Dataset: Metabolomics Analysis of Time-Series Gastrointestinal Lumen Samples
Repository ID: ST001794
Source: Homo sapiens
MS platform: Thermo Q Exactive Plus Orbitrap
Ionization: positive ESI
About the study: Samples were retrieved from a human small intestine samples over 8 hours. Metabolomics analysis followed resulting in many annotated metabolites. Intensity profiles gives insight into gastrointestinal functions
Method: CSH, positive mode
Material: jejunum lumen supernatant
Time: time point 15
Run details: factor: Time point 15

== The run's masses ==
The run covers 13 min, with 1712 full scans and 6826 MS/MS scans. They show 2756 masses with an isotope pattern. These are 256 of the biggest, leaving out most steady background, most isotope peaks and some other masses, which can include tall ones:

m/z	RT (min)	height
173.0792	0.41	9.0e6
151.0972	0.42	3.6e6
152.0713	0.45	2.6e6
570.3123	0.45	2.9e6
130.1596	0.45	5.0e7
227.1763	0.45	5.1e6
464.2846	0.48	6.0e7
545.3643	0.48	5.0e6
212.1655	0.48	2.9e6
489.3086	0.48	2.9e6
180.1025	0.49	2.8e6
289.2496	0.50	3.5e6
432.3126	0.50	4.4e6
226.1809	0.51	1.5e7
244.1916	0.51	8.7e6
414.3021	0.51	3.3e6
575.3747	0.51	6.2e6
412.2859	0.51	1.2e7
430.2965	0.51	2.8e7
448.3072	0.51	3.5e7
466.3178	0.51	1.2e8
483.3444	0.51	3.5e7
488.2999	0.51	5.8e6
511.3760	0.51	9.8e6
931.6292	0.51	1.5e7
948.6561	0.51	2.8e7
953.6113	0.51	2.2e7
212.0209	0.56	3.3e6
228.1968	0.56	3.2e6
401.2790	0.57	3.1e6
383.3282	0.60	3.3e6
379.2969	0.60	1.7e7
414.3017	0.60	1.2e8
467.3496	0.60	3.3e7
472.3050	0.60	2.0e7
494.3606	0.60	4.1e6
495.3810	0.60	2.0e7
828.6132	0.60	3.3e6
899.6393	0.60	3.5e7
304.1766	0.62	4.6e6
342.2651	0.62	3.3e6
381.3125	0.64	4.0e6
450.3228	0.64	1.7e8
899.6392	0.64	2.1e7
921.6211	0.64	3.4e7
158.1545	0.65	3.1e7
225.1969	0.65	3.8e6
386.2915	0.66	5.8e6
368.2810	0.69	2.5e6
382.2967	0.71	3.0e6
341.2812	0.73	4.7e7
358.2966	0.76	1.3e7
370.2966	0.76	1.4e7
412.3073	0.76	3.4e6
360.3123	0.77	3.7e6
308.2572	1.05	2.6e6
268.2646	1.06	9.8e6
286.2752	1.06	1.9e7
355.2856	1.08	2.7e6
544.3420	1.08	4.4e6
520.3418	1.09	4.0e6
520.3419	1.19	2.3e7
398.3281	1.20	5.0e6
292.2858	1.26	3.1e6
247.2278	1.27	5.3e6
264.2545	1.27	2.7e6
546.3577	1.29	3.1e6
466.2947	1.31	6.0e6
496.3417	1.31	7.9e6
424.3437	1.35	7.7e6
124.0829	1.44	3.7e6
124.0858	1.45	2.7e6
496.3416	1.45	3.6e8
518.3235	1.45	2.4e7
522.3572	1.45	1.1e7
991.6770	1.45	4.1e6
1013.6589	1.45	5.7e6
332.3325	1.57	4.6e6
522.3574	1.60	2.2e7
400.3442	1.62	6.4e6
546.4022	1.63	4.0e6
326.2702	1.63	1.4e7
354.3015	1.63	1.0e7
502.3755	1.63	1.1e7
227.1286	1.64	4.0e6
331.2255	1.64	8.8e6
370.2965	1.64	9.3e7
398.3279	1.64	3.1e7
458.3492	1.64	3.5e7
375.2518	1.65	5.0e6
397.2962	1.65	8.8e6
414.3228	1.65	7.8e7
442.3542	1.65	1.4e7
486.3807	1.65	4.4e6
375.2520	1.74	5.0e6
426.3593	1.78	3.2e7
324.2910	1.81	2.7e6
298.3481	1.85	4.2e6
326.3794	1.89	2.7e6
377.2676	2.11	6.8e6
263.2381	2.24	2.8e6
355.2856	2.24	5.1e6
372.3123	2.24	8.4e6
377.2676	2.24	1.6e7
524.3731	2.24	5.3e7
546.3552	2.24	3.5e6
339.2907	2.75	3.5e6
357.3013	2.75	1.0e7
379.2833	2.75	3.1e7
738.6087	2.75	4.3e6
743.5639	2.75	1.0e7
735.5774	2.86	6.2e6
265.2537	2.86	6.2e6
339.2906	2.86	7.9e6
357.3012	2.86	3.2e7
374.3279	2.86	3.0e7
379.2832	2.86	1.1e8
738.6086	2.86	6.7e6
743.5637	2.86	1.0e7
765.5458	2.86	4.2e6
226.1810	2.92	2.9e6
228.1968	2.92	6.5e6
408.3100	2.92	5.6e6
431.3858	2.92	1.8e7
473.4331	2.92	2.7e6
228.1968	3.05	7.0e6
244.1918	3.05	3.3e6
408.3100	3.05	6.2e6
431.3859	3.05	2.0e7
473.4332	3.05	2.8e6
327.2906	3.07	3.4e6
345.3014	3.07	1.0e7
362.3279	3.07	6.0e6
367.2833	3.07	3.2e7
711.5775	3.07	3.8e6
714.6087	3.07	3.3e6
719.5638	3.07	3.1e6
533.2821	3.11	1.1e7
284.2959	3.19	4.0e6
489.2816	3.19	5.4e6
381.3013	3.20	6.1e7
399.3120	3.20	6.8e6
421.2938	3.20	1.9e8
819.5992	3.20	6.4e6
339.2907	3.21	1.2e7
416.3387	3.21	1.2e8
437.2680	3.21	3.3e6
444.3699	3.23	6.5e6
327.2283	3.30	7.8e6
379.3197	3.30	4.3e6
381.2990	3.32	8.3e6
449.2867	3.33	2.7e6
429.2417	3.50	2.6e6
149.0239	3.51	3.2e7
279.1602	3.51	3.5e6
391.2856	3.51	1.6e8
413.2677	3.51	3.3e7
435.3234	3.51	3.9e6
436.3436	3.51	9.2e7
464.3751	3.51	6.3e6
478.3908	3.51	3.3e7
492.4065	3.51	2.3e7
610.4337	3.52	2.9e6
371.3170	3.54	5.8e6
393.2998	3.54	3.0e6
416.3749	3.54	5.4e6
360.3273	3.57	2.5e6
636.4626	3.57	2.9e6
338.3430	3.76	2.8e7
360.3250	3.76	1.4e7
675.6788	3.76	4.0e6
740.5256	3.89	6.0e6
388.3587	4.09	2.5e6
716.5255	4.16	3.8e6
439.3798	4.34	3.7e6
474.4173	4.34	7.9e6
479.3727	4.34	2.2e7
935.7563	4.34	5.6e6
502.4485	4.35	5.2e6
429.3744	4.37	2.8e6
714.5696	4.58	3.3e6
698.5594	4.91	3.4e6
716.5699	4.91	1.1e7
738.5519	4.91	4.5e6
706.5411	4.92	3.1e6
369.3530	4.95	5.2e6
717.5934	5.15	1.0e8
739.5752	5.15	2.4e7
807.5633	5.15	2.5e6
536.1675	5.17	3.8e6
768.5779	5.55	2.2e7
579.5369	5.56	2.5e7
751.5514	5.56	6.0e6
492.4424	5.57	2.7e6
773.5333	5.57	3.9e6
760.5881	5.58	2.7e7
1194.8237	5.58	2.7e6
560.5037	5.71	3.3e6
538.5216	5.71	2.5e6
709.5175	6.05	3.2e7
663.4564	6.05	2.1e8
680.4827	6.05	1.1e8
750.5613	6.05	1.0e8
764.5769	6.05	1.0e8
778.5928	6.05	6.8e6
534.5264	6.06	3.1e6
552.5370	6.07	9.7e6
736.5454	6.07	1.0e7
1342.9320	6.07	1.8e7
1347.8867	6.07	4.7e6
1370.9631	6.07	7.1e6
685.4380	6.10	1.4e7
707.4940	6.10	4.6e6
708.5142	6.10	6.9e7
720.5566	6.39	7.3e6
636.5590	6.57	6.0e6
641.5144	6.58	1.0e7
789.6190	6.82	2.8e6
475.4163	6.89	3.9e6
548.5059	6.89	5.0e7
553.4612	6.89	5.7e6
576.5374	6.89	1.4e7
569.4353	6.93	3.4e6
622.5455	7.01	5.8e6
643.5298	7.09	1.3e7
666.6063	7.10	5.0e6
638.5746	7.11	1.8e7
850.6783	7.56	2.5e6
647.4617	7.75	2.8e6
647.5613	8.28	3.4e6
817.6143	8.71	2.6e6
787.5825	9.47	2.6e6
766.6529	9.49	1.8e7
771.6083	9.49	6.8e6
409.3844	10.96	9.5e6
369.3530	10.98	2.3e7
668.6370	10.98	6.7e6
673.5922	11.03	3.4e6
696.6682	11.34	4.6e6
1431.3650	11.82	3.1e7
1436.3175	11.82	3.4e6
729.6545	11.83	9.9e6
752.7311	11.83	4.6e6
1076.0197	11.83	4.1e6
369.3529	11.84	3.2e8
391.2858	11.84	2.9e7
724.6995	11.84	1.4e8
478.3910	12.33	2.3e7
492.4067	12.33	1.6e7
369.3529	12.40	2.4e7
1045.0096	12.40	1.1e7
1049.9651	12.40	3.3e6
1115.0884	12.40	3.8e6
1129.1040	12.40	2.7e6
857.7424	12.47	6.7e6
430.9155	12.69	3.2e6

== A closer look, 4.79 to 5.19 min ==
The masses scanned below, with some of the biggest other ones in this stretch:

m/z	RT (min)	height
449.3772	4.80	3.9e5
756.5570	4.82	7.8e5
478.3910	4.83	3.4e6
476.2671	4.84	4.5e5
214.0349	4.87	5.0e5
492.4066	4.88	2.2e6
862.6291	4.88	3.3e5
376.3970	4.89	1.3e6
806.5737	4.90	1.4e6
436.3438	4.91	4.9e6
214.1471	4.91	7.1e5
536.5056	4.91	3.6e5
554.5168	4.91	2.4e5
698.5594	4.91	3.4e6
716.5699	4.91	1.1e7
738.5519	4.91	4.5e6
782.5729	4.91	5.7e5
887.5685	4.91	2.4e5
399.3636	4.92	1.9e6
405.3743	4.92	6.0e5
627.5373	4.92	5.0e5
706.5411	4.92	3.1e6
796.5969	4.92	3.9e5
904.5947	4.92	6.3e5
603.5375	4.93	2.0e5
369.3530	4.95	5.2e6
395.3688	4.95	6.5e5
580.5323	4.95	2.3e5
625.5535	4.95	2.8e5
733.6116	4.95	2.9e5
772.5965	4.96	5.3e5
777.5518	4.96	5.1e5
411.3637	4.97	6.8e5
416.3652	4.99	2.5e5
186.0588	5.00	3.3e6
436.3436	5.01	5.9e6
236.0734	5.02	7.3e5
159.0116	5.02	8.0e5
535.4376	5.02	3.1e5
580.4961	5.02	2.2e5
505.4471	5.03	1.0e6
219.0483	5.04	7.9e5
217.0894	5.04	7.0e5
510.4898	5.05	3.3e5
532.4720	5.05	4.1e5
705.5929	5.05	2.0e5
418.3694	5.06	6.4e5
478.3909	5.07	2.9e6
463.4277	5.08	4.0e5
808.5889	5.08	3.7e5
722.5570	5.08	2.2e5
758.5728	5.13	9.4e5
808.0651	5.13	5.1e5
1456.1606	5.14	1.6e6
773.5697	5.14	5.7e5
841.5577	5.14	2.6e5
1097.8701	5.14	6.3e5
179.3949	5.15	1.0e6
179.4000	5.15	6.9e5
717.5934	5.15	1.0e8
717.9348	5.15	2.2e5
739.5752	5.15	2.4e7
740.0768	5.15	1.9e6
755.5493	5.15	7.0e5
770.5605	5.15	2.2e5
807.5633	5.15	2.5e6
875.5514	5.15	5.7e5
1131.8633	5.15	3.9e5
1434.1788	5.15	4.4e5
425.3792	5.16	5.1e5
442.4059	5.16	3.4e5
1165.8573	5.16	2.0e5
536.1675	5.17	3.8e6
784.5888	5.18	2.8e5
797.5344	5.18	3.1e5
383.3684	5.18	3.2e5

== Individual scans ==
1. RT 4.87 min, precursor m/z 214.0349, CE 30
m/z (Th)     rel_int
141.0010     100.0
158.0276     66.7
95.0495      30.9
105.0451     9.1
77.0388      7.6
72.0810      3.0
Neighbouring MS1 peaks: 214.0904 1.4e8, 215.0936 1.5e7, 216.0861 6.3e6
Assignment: No confident match or formula. The spectrum may be mixed.

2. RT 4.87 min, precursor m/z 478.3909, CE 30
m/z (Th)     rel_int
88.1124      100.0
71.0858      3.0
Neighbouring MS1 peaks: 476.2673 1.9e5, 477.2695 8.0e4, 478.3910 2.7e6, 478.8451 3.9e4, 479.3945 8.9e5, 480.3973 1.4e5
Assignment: Best ion formula, uncertain: C29H52NO4+. Estimated probability 0.81.
Peaks:
88.1124 = C5H14N+

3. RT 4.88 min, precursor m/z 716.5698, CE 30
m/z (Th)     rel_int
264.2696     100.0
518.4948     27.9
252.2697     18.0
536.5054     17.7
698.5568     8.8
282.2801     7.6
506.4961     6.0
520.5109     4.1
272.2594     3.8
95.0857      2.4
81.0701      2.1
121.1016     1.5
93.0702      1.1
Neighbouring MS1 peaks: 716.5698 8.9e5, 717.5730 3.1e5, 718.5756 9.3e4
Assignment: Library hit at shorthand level: HexCer 34:1;O3 | C40H77NO9 | [M+H]+.
Peaks:
252.2697 = C17H34N+
264.2696 = C18H34N+
272.2594 = C16H34NO2+
282.2801 = C18H36NO+
506.4961 = C33H64NO2+
520.5109 = C34H66NO2+
536.5054 = C34H66NO3+

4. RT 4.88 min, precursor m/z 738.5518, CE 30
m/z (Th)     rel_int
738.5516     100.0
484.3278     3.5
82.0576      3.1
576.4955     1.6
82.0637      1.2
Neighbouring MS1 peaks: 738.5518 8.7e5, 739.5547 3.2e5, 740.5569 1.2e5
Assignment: Elutes with scan 3, and together they fit one molecule, C40H77NO9, as [M+H]+ there and [M+Na]+ here. Likely the lipid HexCer 34:1;O3 (C40H77NO9, [M+Na]+).

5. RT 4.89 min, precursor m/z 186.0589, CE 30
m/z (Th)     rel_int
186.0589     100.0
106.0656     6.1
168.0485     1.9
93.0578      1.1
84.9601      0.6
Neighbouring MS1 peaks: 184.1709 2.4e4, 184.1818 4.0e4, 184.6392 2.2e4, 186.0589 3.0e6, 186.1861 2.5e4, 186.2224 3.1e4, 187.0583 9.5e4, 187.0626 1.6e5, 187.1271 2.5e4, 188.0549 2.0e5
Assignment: Best ion formula, uncertain: C8H12NO2S+. The call may need more than this one scan. Estimated probability 0.78.
Peaks:
93.0578 = C6H7N+•
106.0656 = C7H8N+ (CH4O2S lost)
168.0485 = C8H10NOS+ (H2O lost)
186.0589 = C8H12NO2S+ (precursor)

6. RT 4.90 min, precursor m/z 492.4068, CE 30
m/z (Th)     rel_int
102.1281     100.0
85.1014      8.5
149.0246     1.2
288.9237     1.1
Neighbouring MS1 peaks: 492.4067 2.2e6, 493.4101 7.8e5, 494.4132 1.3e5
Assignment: Best ion formula, uncertain: C30H54NO4+. Estimated probability 0.81.
Peaks:
85.1014 = C6H13+

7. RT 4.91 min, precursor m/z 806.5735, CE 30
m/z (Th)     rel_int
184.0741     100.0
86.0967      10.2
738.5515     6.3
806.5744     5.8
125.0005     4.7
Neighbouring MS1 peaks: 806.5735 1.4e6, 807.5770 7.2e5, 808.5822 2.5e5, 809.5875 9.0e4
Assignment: Ion C46H81NO8P+, likely [M+H]+ of C46H80NO8P; structure open. Estimated probability 0.92.
Peaks:
86.0967 = C5H12N+
125.0005 = C2H6O4P+
184.0741 = C5H15NO4P+
806.5744 = C46H81NO8P+ (precursor)

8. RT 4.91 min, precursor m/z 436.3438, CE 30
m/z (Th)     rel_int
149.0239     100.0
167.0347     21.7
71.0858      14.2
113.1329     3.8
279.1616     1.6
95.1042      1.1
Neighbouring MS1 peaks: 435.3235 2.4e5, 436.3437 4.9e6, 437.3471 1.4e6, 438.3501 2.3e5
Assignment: Ion C26H46NO4+, likely [M+NH4]+ of C26H42O4; structure open. Estimated probability 0.93.
Ranked candidates for C26H42O4 [M+NH4]+:
11% Dinonyl phthalate, CCCCCCCCCOC(=O)c1ccccc1C(=O)OCCCCCCCCC
5% Octyl decyl phthalate, CCCCCCCCCCOC(=O)c1ccccc1C(=O)OCCCCCCCC
4% 1-O-heptyl 2-O-undecyl benzene-1,2-dicarboxylate, CCCCCCCCCCCOC(=O)c1ccccc1C(=O)OCCCCCCC
3% bis(2-ethylheptyl) benzene-1,2-dicarboxylate, CCCCCC(CC)COC(=O)c1ccccc1C(=O)OCC(CC)CCCCC
77% none of these
Peaks:
71.0858 = C5H11+
149.0239 = C8H5O3+
167.0347 = C8H7O4+

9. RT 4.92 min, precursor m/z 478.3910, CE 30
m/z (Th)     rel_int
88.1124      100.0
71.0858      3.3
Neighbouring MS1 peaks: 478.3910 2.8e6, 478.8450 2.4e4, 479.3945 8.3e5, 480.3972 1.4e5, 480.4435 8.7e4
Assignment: Best ion formula, uncertain: C29H52NO4+. Estimated probability 0.81.
Peaks:
88.1124 = C5H14N+

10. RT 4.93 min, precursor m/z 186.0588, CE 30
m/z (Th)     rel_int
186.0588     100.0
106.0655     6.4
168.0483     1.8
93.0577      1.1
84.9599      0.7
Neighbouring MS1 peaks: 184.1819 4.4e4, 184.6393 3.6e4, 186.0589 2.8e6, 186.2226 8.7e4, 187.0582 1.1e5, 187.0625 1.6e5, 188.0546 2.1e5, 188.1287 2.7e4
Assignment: Best ion formula, uncertain: C8H12NO2S+. The call may need more than this one scan. Estimated probability 0.77.
Peaks:
93.0577 = C6H7N+•
106.0655 = C7H8N+ (CH4O2S lost)
168.0483 = C8H10NOS+ (H2O lost)
186.0588 = C8H12NO2S+ (precursor)

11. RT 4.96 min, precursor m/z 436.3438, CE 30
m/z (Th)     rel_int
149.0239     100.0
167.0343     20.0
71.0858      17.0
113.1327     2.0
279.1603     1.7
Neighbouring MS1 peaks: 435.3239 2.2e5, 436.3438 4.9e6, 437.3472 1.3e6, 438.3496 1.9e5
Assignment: Ion C26H46NO4+, likely [M+NH4]+ of C26H42O4; structure open. Estimated probability 0.93.
Ranked candidates for C26H42O4 [M+NH4]+:
11% Dinonyl phthalate, CCCCCCCCCOC(=O)c1ccccc1C(=O)OCCCCCCCCC
5% Octyl decyl phthalate, CCCCCCCCCCOC(=O)c1ccccc1C(=O)OCCCCCCCC
4% 1-O-heptyl 2-O-undecyl benzene-1,2-dicarboxylate, CCCCCCCCCCCOC(=O)c1ccccc1C(=O)OCCCCCCC
3% bis(2-ethylheptyl) benzene-1,2-dicarboxylate, CCCCCC(CC)COC(=O)c1ccccc1C(=O)OCC(CC)CCCCC
77% none of these
Peaks:
71.0858 = C5H11+
149.0239 = C8H5O3+
167.0343 = C8H7O4+

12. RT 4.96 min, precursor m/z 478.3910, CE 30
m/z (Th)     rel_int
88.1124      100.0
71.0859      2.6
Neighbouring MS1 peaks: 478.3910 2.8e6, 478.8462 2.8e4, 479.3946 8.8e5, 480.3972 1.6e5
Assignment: Best ion formula, uncertain: C29H52NO4+. Estimated probability 0.81.
Peaks:
88.1124 = C5H14N+

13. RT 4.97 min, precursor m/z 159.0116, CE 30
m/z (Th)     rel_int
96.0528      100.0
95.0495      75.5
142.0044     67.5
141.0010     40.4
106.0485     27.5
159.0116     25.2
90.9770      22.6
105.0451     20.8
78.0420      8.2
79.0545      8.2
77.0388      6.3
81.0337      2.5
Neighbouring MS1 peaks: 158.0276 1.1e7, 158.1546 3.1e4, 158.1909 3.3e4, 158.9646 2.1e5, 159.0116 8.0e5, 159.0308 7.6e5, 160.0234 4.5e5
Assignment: The ion is C6H7O3S+. Some main peaks are unassigned, so the spectrum may be mixed. The spectrum may be mixed.

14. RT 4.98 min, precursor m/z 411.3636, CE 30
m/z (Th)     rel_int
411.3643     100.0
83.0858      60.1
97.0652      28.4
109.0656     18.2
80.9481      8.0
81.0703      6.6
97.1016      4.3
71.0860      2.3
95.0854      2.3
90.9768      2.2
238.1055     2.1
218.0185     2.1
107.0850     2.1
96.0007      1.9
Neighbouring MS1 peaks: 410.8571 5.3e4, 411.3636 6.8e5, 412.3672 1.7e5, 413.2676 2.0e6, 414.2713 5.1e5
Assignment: The ion is C29H47O+. Estimated probability 1.00.
Peaks:
81.0703 = C6H9+
83.0858 = C6H11+
97.0652 = C6H9O+
97.1016 = C7H13+
109.0656 = C7H9O+
411.3643 = C29H47O+ (precursor)

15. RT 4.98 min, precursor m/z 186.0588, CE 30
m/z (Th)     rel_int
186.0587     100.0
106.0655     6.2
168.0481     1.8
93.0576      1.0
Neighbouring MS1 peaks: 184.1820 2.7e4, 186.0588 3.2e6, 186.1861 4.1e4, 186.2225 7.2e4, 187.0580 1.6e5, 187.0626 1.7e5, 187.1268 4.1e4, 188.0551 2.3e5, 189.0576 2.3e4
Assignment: Best ion formula, uncertain: C8H12NO2S+. The call may need more than this one scan. Estimated probability 0.74.
Peaks:
93.0576 = C6H7N+•
106.0655 = C7H8N+ (CH4O2S lost)
168.0481 = C8H10NOS+ (H2O lost)
186.0587 = C8H12NO2S+ (precursor)

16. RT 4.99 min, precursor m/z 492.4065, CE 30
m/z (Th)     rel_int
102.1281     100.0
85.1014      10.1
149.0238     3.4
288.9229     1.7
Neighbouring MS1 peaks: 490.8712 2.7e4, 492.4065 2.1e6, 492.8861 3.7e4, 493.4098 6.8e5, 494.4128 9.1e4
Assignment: Best ion formula, uncertain: C30H54NO4+. Estimated probability 0.81.
Peaks:
85.1014 = C6H13+

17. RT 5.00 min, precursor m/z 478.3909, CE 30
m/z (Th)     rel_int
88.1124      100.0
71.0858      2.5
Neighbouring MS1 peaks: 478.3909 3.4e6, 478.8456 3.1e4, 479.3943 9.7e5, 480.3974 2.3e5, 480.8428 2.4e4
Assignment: Best ion formula, uncertain: C29H52NO4+. Estimated probability 0.81.
Peaks:
88.1124 = C5H14N+

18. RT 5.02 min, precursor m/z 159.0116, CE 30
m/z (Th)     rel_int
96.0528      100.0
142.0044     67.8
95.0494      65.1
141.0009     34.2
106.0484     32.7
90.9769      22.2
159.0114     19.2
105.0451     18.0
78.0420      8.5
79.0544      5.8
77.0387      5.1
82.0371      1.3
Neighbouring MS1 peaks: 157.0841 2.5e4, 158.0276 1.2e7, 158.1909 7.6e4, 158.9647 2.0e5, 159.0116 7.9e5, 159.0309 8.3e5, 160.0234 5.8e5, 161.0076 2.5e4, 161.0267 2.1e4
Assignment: The ion is C6H7O3S+. Some main peaks are unassigned, so the spectrum may be mixed. The spectrum may be mixed.

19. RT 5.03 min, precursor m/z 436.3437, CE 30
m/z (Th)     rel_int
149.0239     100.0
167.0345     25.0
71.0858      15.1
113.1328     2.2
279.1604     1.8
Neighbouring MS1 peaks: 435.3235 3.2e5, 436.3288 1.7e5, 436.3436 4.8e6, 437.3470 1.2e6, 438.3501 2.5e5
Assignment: Ion C26H46NO4+, likely [M+NH4]+ of C26H42O4; structure open. Estimated probability 0.93. Likely class: Benzene and substituted derivatives.
Ranked candidates for C26H42O4 [M+NH4]+:
11% Dinonyl phthalate, CCCCCCCCCOC(=O)c1ccccc1C(=O)OCCCCCCCCC
5% Octyl decyl phthalate, CCCCCCCCCCOC(=O)c1ccccc1C(=O)OCCCCCCCC
4% 1-O-heptyl 2-O-undecyl benzene-1,2-dicarboxylate, CCCCCCCCCCCOC(=O)c1ccccc1C(=O)OCCCCCCC
3% bis(2-ethylheptyl) benzene-1,2-dicarboxylate, CCCCCC(CC)COC(=O)c1ccccc1C(=O)OCC(CC)CCCCC
77% none of these
Peaks:
71.0858 = C5H11+
149.0239 = C8H5O3+
167.0345 = C8H7O4+

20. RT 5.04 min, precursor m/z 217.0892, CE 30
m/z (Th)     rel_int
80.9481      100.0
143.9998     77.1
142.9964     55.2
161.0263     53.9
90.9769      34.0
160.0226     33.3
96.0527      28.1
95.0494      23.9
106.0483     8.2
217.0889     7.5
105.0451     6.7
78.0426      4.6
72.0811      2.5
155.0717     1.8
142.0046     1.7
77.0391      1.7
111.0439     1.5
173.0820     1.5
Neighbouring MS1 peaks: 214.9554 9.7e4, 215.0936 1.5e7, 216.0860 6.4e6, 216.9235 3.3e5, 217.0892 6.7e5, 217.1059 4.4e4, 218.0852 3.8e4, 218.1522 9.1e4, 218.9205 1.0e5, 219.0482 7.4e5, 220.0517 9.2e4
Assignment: Neutral losses: C4H8 to 161.0263. By mass alone: 95.0494 C6H7O+.

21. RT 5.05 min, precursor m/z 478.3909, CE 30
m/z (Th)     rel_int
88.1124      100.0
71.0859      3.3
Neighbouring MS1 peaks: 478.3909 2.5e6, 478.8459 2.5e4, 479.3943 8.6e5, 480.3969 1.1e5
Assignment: Best ion formula, uncertain: C29H52NO4+. Estimated probability 0.81.
Peaks:
88.1124 = C5H14N+

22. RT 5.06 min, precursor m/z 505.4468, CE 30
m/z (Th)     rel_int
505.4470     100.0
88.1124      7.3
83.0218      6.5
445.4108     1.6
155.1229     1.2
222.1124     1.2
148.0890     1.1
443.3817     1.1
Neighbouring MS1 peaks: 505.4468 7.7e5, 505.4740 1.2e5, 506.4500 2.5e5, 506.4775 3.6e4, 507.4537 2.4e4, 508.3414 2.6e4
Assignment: By mass alone: 88.1124 C5H14N+. Ranked ion formulas (unconfirmed): C28H58N4NaO2+ 0.09.

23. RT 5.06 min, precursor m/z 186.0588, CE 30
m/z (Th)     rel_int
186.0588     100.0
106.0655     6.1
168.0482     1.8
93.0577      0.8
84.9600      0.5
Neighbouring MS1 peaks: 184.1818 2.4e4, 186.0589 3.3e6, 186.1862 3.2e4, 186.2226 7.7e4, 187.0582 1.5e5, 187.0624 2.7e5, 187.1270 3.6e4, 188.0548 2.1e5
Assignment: Best ion formula, uncertain: C8H12NO2S+. The call may need more than this one scan. Estimated probability 0.75.
Peaks:
93.0577 = C6H7N+•
106.0655 = C7H8N+ (CH4O2S lost)
168.0482 = C8H10NOS+ (H2O lost)
186.0588 = C8H12NO2S+ (precursor)

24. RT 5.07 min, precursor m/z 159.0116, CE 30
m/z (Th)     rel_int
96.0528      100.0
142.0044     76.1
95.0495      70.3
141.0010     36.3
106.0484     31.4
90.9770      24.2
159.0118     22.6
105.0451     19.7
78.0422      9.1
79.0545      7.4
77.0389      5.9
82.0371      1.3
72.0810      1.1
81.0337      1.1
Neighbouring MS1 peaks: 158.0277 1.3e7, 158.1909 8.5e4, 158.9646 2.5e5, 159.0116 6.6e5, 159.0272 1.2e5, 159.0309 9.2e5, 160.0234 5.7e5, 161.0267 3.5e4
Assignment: The ion is C6H7O3S+. Some main peaks are unassigned, so the spectrum may be mixed. The spectrum may be mixed.

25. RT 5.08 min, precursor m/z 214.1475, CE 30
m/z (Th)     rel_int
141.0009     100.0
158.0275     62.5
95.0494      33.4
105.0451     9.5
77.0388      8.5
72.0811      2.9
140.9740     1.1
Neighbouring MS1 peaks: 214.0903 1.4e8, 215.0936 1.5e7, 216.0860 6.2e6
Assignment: No confident match or formula. The spectrum may be mixed.

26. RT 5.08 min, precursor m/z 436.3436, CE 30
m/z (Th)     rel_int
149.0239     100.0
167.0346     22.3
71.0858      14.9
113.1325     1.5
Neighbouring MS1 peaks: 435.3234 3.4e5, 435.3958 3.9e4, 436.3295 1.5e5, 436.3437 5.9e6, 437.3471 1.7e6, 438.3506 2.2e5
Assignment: Ion C26H46NO4+, likely [M+NH4]+ of C26H42O4; structure open. Estimated probability 0.93. Likely class: Benzene and substituted derivatives.
Ranked candidates for C26H42O4 [M+NH4]+:
11% Dinonyl phthalate, CCCCCCCCCOC(=O)c1ccccc1C(=O)OCCCCCCCCC
5% Octyl decyl phthalate, CCCCCCCCCCOC(=O)c1ccccc1C(=O)OCCCCCCCC
4% 1-O-heptyl 2-O-undecyl benzene-1,2-dicarboxylate, CCCCCCCCCCCOC(=O)c1ccccc1C(=O)OCCCCCCC
3% bis(2-ethylheptyl) benzene-1,2-dicarboxylate, CCCCCC(CC)COC(=O)c1ccccc1C(=O)OCC(CC)CCCCC
77% none of these
Peaks:
71.0858 = C5H11+
149.0239 = C8H5O3+
167.0346 = C8H7O4+

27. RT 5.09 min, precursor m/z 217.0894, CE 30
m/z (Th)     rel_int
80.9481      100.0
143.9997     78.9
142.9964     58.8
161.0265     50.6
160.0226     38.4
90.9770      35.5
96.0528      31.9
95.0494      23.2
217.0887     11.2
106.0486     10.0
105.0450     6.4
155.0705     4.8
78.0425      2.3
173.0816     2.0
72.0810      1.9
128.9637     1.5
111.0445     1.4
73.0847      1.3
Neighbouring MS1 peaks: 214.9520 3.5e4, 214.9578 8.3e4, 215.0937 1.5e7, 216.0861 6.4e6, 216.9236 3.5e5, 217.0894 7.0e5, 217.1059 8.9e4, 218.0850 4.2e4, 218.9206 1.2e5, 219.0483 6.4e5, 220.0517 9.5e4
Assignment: Neutral losses: C4H8 to 161.0265. By mass alone: 95.0494 C6H7O+.

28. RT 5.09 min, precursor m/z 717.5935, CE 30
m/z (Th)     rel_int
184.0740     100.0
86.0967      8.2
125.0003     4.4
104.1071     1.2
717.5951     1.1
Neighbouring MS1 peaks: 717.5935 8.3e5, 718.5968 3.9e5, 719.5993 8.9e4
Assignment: A weak lead: SM 35:1;O2, C40H82N2O6P, [M]+. Estimated probability 0.54.
Peaks:
86.0967 = C5H12N+
125.0003 = C2H6O4P+
184.0740 = C5H15NO4P+
717.5951 = C40H82N2O6P+ (precursor)

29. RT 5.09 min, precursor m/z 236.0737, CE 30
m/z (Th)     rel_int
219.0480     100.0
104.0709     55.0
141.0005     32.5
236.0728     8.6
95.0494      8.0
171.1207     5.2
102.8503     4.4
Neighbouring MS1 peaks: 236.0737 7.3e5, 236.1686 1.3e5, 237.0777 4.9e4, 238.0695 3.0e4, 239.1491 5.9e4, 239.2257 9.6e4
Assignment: Neutral losses: NH3 to 219.0480. By mass alone: 104.0709 C4H10NO2+, 95.0494 C6H7O+.

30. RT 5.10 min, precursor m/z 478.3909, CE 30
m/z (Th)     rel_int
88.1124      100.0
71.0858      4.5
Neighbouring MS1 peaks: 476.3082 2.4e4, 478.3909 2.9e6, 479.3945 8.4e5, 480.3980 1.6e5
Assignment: Best ion formula, uncertain: C29H52NO4+. Estimated probability 0.81.
Peaks:
71.0858 = C5H11+
88.1124 = C5H14N+

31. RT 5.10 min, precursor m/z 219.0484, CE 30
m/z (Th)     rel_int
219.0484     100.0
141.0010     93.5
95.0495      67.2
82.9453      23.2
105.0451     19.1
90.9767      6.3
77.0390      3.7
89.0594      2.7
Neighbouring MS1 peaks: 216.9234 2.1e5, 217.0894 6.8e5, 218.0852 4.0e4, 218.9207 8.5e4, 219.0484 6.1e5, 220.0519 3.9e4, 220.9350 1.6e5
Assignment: Likely Diphenylsulfone, O=S(=O)(c1ccccc1)c1ccccc1 (C12H10O2S, [M+H]+). Estimated probability 0.88. Likely class: Benzene and substituted derivatives.
Ranked candidates for C12H10O2S [M+H]+:
88% Diphenylsulfone, O=S(=O)(c1ccccc1)c1ccccc1
12% none of these
Peaks:
95.0495 = C6H7O+
141.0010 = C6H5O2S+ (C6H6 lost)
219.0484 = C12H11O2S+ (precursor)

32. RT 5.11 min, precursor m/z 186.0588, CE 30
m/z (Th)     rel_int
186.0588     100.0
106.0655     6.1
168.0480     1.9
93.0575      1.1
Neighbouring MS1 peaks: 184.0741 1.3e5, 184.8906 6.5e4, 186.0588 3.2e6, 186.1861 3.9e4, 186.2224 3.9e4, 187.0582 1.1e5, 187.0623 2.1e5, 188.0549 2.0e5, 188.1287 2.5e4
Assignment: Best ion formula, uncertain: C8H12NO2S+. The call may need more than this one scan. Estimated probability 0.74.
Peaks:
93.0575 = C6H7N+•
106.0655 = C7H8N+ (CH4O2S lost)
168.0480 = C8H10NOS+ (H2O lost)
186.0588 = C8H12NO2S+ (precursor)

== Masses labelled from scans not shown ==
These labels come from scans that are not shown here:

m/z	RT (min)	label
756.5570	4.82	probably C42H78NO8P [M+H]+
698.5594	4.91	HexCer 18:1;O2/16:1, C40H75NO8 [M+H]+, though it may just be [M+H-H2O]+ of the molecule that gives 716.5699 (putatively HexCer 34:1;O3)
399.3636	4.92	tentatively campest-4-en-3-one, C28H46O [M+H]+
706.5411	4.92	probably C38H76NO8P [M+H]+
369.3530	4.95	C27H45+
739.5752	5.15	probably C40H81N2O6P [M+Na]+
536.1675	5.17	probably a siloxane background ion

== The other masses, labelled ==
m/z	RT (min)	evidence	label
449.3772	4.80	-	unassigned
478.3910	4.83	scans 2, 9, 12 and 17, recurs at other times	tentatively C29H52NO4+ (perhaps background, or a peak's tail)
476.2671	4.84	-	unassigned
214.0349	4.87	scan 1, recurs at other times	unassigned (perhaps background, or a peak's tail)
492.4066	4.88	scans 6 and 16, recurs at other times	tentatively C30H54NO4+ (perhaps background, or a peak's tail)
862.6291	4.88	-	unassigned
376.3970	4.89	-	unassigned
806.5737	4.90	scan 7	probably C46H80NO8P [M+H]+
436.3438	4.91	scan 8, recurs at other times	probably C26H42O4 [M+NH4]+ (perhaps background, or a peak's tail)
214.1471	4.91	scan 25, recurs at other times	unassigned (perhaps background, or a peak's tail)
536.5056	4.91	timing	probably an in-source fragment of the molecule that gives 716.5699 (putatively HexCer 34:1;O3)
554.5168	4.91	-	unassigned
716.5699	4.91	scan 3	putatively HexCer 34:1;O3, C40H77NO9 [M+H]+
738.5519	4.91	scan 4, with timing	probably [M+Na]+ of the molecule that gives 716.5699 (putatively HexCer 34:1;O3)
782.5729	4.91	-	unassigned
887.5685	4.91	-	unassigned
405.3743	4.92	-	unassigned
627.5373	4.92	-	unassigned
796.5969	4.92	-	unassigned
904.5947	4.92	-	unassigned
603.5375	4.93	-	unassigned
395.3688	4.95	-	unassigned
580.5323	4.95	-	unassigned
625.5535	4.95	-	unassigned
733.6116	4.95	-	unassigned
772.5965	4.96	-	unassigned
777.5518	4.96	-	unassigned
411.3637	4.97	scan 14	C29H47O+
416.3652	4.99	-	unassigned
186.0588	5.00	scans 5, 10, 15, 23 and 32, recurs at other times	tentatively C8H12NO2S+ (perhaps background, or a peak's tail)
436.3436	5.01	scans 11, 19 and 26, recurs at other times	probably C26H42O4 [M+NH4]+ (perhaps background, or a peak's tail)
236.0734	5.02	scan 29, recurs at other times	unassigned (perhaps background, or a peak's tail)
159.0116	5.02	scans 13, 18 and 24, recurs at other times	probably C6H7O3S+ (the spectrum may be mixed) (perhaps background, or a peak's tail)
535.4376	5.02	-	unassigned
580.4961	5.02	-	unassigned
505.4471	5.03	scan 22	unassigned
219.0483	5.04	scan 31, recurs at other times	likely Diphenylsulfone, C12H10O2S [M+H]+, usually a lab contaminant (perhaps background, or a peak's tail)
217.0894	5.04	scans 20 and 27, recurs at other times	unassigned (perhaps background, or a peak's tail)
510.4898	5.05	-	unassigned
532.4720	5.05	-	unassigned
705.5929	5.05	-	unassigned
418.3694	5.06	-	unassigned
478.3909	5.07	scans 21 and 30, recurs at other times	tentatively C29H52NO4+ (perhaps background, or a peak's tail)
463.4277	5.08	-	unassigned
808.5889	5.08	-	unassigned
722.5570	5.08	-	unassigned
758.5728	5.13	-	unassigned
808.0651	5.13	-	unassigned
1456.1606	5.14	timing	probably [2M+Na]+ of the molecule that gives 739.5752 (C40H81N2O6P)
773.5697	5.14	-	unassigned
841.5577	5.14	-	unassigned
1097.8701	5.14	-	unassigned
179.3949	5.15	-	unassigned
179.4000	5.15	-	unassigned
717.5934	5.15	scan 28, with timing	tentatively SM 35:1;O2, C40H82N2O6P [M]+, though it may just be [M+H]+ of the molecule that gives 739.5752 (C40H81N2O6P)
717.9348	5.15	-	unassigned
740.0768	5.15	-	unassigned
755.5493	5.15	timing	probably [M+K]+ of the molecule that gives 739.5752 (C40H81N2O6P)
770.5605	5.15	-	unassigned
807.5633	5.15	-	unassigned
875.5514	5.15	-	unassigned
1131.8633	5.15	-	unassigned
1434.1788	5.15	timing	probably [2M+H]+ of the molecule that gives 739.5752 (C40H81N2O6P)
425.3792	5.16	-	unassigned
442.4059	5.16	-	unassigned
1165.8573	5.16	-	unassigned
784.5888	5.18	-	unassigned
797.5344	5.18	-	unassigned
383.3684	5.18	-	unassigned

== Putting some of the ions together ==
- At 4.91 min, 3 masses probably come from one molecule, putatively HexCer 34:1;O3 (C40H77NO9): 716.5699 [M+H]+, 738.5519 [M+Na]+ and 536.5056 fragment.
- At 5.15 min, 4 masses probably come from one molecule, C40H81N2O6P: 739.5752 [M+Na]+, 755.5493 [M+K]+, 1434.1788 [2M+H]+ and 1456.1606 [2M+Na]+.